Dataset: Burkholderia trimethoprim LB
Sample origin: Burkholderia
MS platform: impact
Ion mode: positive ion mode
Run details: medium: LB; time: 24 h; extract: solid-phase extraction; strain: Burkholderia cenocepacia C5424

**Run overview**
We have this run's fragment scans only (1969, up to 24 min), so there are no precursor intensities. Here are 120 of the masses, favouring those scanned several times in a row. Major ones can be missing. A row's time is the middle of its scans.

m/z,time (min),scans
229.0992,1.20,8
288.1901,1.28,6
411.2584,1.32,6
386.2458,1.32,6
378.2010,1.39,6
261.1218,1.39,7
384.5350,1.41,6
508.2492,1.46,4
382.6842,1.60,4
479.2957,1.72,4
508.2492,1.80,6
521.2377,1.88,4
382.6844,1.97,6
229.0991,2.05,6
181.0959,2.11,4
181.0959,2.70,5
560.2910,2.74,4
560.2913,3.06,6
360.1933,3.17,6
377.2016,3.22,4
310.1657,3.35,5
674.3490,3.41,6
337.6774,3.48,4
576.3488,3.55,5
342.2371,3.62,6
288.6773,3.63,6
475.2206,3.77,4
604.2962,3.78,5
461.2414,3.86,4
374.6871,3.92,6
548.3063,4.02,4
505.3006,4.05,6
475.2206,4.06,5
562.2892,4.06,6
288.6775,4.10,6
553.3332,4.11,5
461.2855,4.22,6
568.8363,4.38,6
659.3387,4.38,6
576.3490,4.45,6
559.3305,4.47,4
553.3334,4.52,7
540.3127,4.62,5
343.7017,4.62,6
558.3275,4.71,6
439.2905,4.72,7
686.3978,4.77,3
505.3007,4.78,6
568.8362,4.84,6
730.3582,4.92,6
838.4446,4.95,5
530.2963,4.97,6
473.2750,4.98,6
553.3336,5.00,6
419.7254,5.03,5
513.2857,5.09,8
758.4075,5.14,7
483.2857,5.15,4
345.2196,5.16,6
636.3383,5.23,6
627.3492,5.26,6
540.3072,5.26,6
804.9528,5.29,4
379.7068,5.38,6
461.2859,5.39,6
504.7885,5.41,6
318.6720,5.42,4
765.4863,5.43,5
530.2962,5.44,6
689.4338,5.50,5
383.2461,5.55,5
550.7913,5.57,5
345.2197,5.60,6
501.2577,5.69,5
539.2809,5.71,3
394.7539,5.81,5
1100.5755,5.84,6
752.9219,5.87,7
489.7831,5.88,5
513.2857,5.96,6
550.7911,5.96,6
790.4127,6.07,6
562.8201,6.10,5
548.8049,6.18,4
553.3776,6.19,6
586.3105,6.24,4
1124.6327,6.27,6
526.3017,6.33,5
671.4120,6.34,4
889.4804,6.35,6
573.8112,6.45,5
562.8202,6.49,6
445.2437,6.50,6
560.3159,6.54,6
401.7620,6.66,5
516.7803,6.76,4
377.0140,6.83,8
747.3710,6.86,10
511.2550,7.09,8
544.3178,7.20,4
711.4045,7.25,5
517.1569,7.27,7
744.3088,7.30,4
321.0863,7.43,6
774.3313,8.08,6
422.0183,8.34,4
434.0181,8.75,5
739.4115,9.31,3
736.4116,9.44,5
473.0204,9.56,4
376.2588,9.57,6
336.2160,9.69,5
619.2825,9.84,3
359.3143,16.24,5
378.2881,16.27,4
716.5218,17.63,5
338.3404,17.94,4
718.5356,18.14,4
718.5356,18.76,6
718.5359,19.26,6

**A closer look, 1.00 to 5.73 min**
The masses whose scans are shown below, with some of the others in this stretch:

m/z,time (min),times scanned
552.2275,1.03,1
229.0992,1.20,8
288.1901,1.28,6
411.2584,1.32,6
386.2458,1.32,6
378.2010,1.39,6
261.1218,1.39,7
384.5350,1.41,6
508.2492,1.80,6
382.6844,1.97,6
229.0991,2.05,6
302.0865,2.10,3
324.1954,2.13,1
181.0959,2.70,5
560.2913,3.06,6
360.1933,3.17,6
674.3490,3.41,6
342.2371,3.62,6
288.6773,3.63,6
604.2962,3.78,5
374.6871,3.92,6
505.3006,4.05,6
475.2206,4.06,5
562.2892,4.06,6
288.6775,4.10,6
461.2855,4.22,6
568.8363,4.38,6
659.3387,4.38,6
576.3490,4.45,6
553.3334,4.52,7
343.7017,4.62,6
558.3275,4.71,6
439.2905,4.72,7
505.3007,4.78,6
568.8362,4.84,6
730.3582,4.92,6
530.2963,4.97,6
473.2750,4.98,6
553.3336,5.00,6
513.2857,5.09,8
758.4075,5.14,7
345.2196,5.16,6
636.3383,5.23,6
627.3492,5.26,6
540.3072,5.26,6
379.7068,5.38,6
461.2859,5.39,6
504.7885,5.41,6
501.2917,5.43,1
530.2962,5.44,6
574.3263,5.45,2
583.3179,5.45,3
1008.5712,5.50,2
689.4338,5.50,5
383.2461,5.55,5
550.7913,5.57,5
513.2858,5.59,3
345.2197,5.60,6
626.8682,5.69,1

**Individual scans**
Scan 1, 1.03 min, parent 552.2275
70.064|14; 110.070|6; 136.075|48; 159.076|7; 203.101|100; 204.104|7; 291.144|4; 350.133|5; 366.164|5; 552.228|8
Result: [M+H]+ of C24H33N5O10; a weak lead is CC(NC(=O)C(N)CC(=O)O)C(=O)NC(Cc1ccc(O)cc1)C(=O)N1CCCC1C(=O)NC(CO)C(=O)O or something close to it. Class: Polypeptides.
Chance of each structure for C24H33N5O10 [M+H]+:
- CC(NC(=O)C(N)CC(=O)O)C(=O)NC(Cc1ccc(O)cc1)C(=O)N1CCCC1C(=O)NC(CO)C(=O)O 24%
- NCC(=O)NC(CCC(=O)O)C(=O)NC(Cc1ccc(O)cc1)C(=O)N1CCCC1C(=O)NC(CO)C(=O)O (in silico) 3%
- something else 73%
Peak formulas, by exact mass:
- 70.064 C4H8N+
- 110.070 C5H8N3+
- 136.075 C8H10NO+
- 159.076 C6H11N2O3+
- 203.101 C8H15N2O4+
- 350.133 C16H20N3O6+
- 366.164 C17H24N3O6+
- 552.228 C24H34N5O10+ precursor

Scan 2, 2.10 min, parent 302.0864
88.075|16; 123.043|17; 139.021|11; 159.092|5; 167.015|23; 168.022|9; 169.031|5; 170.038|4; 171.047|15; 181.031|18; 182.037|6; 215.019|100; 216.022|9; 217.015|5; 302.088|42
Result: Best ion formula, uncertain: C13H20NO3S2+.
Peak formulas, by exact mass:
- 88.075 C4H10NO+
- 123.043 C7H7O2+
- 139.021 C7H7OS+
- 167.015 C8H7O2S+
- 169.031 C8H9O2S+
- 171.047 C8H11O2S+
- 181.031 C9H9O2S+
- 215.019 C9H11O2S2+ loss of C4H9NO
- 302.088 C13H20NO3S2+ precursor

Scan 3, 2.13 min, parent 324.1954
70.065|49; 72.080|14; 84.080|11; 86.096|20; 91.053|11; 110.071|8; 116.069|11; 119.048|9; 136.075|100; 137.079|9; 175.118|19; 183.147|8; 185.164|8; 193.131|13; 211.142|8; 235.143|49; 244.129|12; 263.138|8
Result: Small ions: 116.069 C5H10NO2+, 86.096 C5H12N+, 84.080 C5H10N+, 72.080 C4H10N+, 70.065 C4H8N+. Possible markers: 86.096 (leucine or isoleucine immonium), 70.065 (proline immonium). No confident formula. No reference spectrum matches.

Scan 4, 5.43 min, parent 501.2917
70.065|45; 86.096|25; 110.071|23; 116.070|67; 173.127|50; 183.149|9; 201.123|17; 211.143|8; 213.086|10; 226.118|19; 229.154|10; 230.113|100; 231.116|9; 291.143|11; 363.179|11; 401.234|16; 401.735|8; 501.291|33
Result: Small ions: 116.070 C5H10NO2+, 86.096 C5H12N+, 70.065 C4H8N+. Possible markers: 86.096 (leucine or isoleucine immonium), 70.065 (proline immonium). No confident formula. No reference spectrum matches.

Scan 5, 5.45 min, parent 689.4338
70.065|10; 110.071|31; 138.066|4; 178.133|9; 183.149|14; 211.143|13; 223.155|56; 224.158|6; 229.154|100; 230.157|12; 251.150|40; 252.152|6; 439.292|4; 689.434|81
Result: [M+H]+ of C34H56N8O7; a weak lead is CC(C)CC(NC(=O)C1CCCN1C(=O)C(CC(C)C)NC(=O)C1CCCN1C(=O)C(CC(C)C)NC(=O)C(N)Cc1cnc[nH]1)C(=O)O or something close to it.
Chance of each structure for C34H56N8O7 [M+H]+:
- CC(C)CC(NC(=O)C1CCCN1C(=O)C(CC(C)C)NC(=O)C1CCCN1C(=O)C(CC(C)C)NC(=O)C(N)Cc1cnc[nH]1)C(=O)O 31%
- CC(C)CC(N)C(=O)NC(Cc1cnc[nH]1)C(=O)NC(CC(C)C)C(=O)N1CCCC1C(=O)NC(CC(C)C)C(=O)N1CCCC1C(=O)O 4%
- something else 65%
Peak formulas, by exact mass:
- 70.065 C4H8N+
- 110.071 C5H8N3+
- 138.066 C6H8N3O+
- 178.133 C10H16N3+
- 211.143 C11H19N2O2+
- 689.434 C34H57N8O7+ precursor

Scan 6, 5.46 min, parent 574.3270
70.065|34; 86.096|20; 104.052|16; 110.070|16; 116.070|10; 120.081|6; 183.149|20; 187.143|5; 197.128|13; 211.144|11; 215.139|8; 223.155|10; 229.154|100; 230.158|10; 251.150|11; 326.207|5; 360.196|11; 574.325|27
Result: C26H48N5O7S+; most likely C26H47N5O7S as [M+H]+. No structure assigned. This scan alone may not settle the call.
Peak formulas, by exact mass:
- 70.065 C4H8N+
- 86.096 C5H12N+
- 104.052 C4H10NS+
- 110.070 C5H8N3+
- 116.070 C5H10NO2+
- 120.081 C8H10N+
- 187.143 C9H19N2O2+
- 197.128 C10H17N2O2+
- 211.144 C11H19N2O2+
- 215.139 C10H19N2O3+
- 223.155 C11H19N4O+
- 360.196 C16H30N3O4S+
- 574.325 C26H48N5O7S+ precursor

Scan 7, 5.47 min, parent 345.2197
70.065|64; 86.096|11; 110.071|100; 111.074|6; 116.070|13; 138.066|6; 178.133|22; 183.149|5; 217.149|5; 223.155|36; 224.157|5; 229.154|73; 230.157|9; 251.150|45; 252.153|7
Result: Small ions: 116.070 C5H10NO2+, 86.096 C5H12N+, 70.065 C4H8N+. Possible markers: 70.065 (proline immonium). Ranked ion formulas (unconfirmed): C17H33N2O3S+ 0.16. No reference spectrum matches.

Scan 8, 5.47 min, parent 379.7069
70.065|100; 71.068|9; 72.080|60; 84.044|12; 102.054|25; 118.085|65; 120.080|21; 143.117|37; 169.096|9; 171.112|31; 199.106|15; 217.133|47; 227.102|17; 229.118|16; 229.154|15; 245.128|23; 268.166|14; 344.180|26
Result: Small ions: 120.080 C8H10N+, 118.085 C5H12NO2+, 102.054 C4H8NO2+, 84.044 C4H6NO+, 72.080 C4H10N+, 70.065 C4H8N+. Possible markers: 120.080 (phenylalanine immonium), 70.065 (proline immonium). No confident formula. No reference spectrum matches.

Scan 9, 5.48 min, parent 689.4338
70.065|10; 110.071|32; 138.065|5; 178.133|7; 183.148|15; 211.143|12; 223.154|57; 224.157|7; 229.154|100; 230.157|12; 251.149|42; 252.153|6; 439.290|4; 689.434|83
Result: [M+H]+ of C34H56N8O7; a weak lead is CC(C)CC(NC(=O)C1CCCN1C(=O)C(CC(C)C)NC(=O)C1CCCN1C(=O)C(CC(C)C)NC(=O)C(N)Cc1cnc[nH]1)C(=O)O or something close to it.
Chance of each structure for C34H56N8O7 [M+H]+:
- CC(C)CC(NC(=O)C1CCCN1C(=O)C(CC(C)C)NC(=O)C1CCCN1C(=O)C(CC(C)C)NC(=O)C(N)Cc1cnc[nH]1)C(=O)O 31%
- CC(C)CC(N)C(=O)NC(Cc1cnc[nH]1)C(=O)NC(CC(C)C)C(=O)N1CCCC1C(=O)NC(CC(C)C)C(=O)N1CCCC1C(=O)O 4%
- something else 65%
Peak formulas, by exact mass:
- 70.065 C4H8N+
- 110.071 C5H8N3+
- 138.065 C6H8N3O+
- 178.133 C10H16N3+
- 211.143 C11H19N2O2+
- 689.434 C34H57N8O7+ precursor

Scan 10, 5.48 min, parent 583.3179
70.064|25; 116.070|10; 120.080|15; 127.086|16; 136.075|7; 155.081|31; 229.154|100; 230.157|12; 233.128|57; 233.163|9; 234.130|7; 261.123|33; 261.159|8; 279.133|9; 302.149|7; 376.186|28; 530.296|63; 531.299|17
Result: Small ions: 116.070 C5H10NO2+, 70.064 C4H8N+. Possible markers: 70.064 (proline immonium). No confident formula. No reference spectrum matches.

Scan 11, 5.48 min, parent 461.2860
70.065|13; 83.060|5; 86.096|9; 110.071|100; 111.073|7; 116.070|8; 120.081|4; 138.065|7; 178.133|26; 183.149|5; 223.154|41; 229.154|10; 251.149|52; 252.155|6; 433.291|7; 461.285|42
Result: Small ions: 116.070 C5H10NO2+, 86.096 C5H12N+, 83.060 C4H7N2+, 70.065 C4H8N+. No confident formula. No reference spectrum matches.

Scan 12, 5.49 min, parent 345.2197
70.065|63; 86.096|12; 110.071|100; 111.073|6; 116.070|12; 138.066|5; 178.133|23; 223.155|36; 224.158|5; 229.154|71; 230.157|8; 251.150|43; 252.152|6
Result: Small ions: 116.070 C5H10NO2+, 86.096 C5H12N+, 70.065 C4H8N+. Possible markers: 70.065 (proline immonium). Ranked ion formulas (unconfirmed): C17H33N2O3S+ 0.18. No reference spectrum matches.

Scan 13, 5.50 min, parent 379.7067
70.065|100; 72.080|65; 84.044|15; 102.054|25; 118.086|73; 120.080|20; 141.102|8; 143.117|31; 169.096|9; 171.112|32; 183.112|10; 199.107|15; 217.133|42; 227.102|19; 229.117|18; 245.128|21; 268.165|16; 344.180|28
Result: Small ions: 120.080 C8H10N+, 118.086 C5H12NO2+, 102.054 C4H8NO2+, 72.080 C4H10N+, 70.065 C4H8N+. Possible markers: 120.080 (phenylalanine immonium), 70.065 (proline immonium). No confident formula. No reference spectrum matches.

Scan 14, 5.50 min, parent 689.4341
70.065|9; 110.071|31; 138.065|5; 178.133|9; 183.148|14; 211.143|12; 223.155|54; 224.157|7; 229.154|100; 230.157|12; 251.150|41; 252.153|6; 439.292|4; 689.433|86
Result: [M+H]+ of C34H56N8O7; a weak lead is CC(C)CC(NC(=O)C1CCCN1C(=O)C(CC(C)C)NC(=O)C1CCCN1C(=O)C(CC(C)C)NC(=O)C(N)Cc1cnc[nH]1)C(=O)O or something close to it.
Chance of each structure for C34H56N8O7 [M+H]+:
- CC(C)CC(NC(=O)C1CCCN1C(=O)C(CC(C)C)NC(=O)C1CCCN1C(=O)C(CC(C)C)NC(=O)C(N)Cc1cnc[nH]1)C(=O)O 31%
- CC(C)CC(N)C(=O)NC(Cc1cnc[nH]1)C(=O)NC(CC(C)C)C(=O)N1CCCC1C(=O)NC(CC(C)C)C(=O)N1CCCC1C(=O)O 4%
- something else 65%
Peak formulas, by exact mass:
- 70.065 C4H8N+
- 110.071 C5H8N3+
- 138.065 C6H8N3O+
- 178.133 C10H16N3+
- 211.143 C11H19N2O2+
- 689.433 C34H57N8O7+ precursor

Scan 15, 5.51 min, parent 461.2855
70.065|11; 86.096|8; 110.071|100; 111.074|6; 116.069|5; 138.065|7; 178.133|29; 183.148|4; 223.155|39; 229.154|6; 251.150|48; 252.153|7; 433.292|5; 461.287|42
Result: Small ions: 116.069 C5H10NO2+, 86.096 C5H12N+, 70.065 C4H8N+. No confident formula. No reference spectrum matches.

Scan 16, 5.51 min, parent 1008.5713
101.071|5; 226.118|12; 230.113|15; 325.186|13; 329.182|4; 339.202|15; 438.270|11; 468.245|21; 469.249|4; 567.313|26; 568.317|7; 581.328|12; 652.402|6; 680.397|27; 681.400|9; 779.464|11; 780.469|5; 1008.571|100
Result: [M+H]+ of C46H77N11O14; a weak lead is CCC(C)C(NC(=O)C(CCC(=O)O)NC(=O)C(CC(C)C)NC(=O)C(CCC(N)=O)NC(=O)C1CCCN1C(=O)C(N)C(C)C)C(=O)NC(C(=O)N1CCCC1C(=O)NC(CC(N)=O)C(=O)O)C(C)C or something close to it.
Chance of each structure for C46H77N11O14 [M+H]+:
- CCC(C)C(NC(=O)C(CCC(=O)O)NC(=O)C(CC(C)C)NC(=O)C(CCC(N)=O)NC(=O)C1CCCN1C(=O)C(N)C(C)C)C(=O)NC(C(=O)N1CCCC1C(=O)NC(CC(N)=O)C(=O)O)C(C)C 26%
- something else 74%
Peak formulas, by exact mass:
- 101.071 C4H9N2O+
- 226.118 C10H16N3O3+
- 1008.571 C46H78N11O14+ precursor

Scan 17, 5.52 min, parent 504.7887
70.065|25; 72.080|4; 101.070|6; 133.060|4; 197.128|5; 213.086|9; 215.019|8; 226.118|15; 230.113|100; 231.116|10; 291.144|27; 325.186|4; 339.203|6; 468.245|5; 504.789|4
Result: Small ions: 101.070 C4H9N2O+, 70.065 C4H8N+. Possible markers: 70.065 (proline immonium). No confident formula. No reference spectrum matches.

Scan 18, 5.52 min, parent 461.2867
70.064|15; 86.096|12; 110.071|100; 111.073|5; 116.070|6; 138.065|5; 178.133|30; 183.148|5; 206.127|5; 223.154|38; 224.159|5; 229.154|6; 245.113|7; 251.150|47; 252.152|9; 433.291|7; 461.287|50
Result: Small ions: 116.070 C5H10NO2+, 86.096 C5H12N+, 70.064 C4H8N+. No confident formula. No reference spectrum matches.

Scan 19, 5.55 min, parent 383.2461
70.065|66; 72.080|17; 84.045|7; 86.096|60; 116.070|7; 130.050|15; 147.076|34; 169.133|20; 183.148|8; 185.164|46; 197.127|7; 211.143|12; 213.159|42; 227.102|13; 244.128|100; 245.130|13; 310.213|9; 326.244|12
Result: Small ions: 130.050 C5H8NO3+, 116.070 C5H10NO2+, 86.096 C5H12N+, 84.045 C4H6NO+, 72.080 C4H10N+, 70.065 C4H8N+. Possible markers: 86.096 (leucine or isoleucine immonium), 70.065 (proline immonium). No confident formula. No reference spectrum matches.

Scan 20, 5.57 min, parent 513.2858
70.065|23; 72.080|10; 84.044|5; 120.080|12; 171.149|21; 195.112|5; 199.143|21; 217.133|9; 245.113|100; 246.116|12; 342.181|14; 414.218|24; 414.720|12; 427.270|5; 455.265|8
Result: Small ions: 120.080 C8H10N+, 84.044 C4H6NO+, 72.080 C4H10N+, 70.065 C4H8N+. Possible markers: 70.065 (proline immonium). No confident formula. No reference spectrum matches.

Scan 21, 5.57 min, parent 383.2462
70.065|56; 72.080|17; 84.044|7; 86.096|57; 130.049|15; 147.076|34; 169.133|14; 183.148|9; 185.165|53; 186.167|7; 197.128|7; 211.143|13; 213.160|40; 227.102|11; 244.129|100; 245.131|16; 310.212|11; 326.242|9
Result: Small ions: 130.049 C5H8NO3+, 86.096 C5H12N+, 72.080 C4H10N+, 70.065 C4H8N+. Possible markers: 86.096 (leucine or isoleucine immonium), 70.065 (proline immonium). No confident formula. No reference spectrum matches.

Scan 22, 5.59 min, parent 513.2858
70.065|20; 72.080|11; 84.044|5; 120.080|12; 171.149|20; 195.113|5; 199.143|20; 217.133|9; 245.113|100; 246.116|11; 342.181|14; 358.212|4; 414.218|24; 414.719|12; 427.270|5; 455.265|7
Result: Small ions: 120.080 C8H10N+, 84.044 C4H6NO+, 72.080 C4H10N+, 70.065 C4H8N+. Possible markers: 70.065 (proline immonium). No confident formula. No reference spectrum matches.

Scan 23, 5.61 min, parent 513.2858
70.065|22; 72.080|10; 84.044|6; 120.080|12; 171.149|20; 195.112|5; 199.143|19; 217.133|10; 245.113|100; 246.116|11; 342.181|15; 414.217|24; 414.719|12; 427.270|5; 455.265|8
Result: Small ions: 120.080 C8H10N+, 84.044 C4H6NO+, 72.080 C4H10N+, 70.065 C4H8N+. Possible markers: 70.065 (proline immonium). No confident formula. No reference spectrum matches.

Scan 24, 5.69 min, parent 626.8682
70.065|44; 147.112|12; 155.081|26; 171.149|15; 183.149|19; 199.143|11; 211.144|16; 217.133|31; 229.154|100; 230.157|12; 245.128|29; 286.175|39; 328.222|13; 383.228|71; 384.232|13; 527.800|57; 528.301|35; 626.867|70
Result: Small ions: 70.065 C4H8N+. Possible markers: 70.065 (proline immonium). No confident formula. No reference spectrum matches.

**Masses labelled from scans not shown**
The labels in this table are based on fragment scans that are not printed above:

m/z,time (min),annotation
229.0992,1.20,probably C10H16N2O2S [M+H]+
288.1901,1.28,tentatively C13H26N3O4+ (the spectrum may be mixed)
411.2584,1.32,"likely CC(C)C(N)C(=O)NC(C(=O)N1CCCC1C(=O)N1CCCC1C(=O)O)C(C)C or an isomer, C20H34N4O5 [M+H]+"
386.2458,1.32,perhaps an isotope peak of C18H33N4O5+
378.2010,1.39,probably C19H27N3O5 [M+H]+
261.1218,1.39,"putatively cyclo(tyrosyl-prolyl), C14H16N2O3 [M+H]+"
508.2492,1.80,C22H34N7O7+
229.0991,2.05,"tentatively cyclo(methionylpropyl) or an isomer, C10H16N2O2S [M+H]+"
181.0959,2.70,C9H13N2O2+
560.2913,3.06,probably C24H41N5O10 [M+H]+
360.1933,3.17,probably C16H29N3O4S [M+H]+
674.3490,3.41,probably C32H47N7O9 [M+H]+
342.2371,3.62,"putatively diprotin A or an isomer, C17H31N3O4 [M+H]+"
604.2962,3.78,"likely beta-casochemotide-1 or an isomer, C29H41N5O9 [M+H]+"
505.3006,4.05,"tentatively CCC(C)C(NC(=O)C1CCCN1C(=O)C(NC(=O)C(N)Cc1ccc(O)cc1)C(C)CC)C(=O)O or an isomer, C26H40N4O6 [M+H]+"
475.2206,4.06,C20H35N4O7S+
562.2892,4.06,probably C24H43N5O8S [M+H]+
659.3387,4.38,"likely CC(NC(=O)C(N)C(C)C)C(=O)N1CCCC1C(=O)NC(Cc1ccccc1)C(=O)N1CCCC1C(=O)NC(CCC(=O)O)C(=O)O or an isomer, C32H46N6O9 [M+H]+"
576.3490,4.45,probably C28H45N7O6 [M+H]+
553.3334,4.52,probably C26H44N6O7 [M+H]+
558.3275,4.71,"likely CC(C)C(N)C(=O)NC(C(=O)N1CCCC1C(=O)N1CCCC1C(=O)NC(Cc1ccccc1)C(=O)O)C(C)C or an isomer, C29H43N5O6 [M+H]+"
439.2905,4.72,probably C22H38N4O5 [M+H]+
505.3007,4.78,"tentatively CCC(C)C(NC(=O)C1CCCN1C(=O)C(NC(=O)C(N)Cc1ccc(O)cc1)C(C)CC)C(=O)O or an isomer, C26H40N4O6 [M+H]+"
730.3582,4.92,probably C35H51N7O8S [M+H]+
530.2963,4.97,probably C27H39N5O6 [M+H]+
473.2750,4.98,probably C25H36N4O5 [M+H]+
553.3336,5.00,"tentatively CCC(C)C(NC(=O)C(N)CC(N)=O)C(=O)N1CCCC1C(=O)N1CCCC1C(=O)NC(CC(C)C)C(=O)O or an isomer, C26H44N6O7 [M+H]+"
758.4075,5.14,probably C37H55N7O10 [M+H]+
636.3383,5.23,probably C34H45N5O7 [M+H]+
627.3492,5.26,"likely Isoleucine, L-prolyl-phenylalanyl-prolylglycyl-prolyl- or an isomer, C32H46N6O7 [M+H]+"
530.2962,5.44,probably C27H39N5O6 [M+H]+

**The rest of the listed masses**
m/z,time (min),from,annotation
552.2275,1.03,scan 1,"tentatively CC(NC(=O)C(N)CC(=O)O)C(=O)NC(Cc1ccc(O)cc1)C(=O)N1CCCC1C(=O)NC(CO)C(=O)O or an isomer, C24H33N5O10 [M+H]+"
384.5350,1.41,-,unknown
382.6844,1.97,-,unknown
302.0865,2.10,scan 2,tentatively C13H20NO3S2+
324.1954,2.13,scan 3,unknown
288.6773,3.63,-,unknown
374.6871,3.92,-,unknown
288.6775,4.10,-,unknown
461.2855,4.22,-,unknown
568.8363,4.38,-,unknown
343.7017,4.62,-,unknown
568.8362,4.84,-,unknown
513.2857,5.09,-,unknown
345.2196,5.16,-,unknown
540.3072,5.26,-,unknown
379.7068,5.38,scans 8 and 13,unknown
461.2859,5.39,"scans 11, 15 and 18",unknown
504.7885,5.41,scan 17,unknown
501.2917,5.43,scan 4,unknown
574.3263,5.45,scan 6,probably C26H47N5O7S [M+H]+
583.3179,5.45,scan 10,unknown
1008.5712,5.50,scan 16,"tentatively CCC(C)C(NC(=O)C(CCC(=O)O)NC(=O)C(CC(C)C)NC(=O)C(CCC(N)=O)NC(=O)C1CCCN1C(=O)C(N)C(C)C)C(=O)NC(C(=O)N1CCCC1C(=O)NC(CC(N)=O)C(=O)O)C(C)C or an isomer, C46H77N11O14 [M+H]+"
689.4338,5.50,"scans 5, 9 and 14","tentatively CC(C)CC(NC(=O)C1CCCN1C(=O)C(CC(C)C)NC(=O)C1CCCN1C(=O)C(CC(C)C)NC(=O)C(N)Cc1cnc[nH]1)C(=O)O or an isomer, C34H56N8O7 [M+H]+"
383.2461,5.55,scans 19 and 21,unknown
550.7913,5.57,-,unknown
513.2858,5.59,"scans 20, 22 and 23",unknown
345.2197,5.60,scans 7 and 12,unknown
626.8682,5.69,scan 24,unknown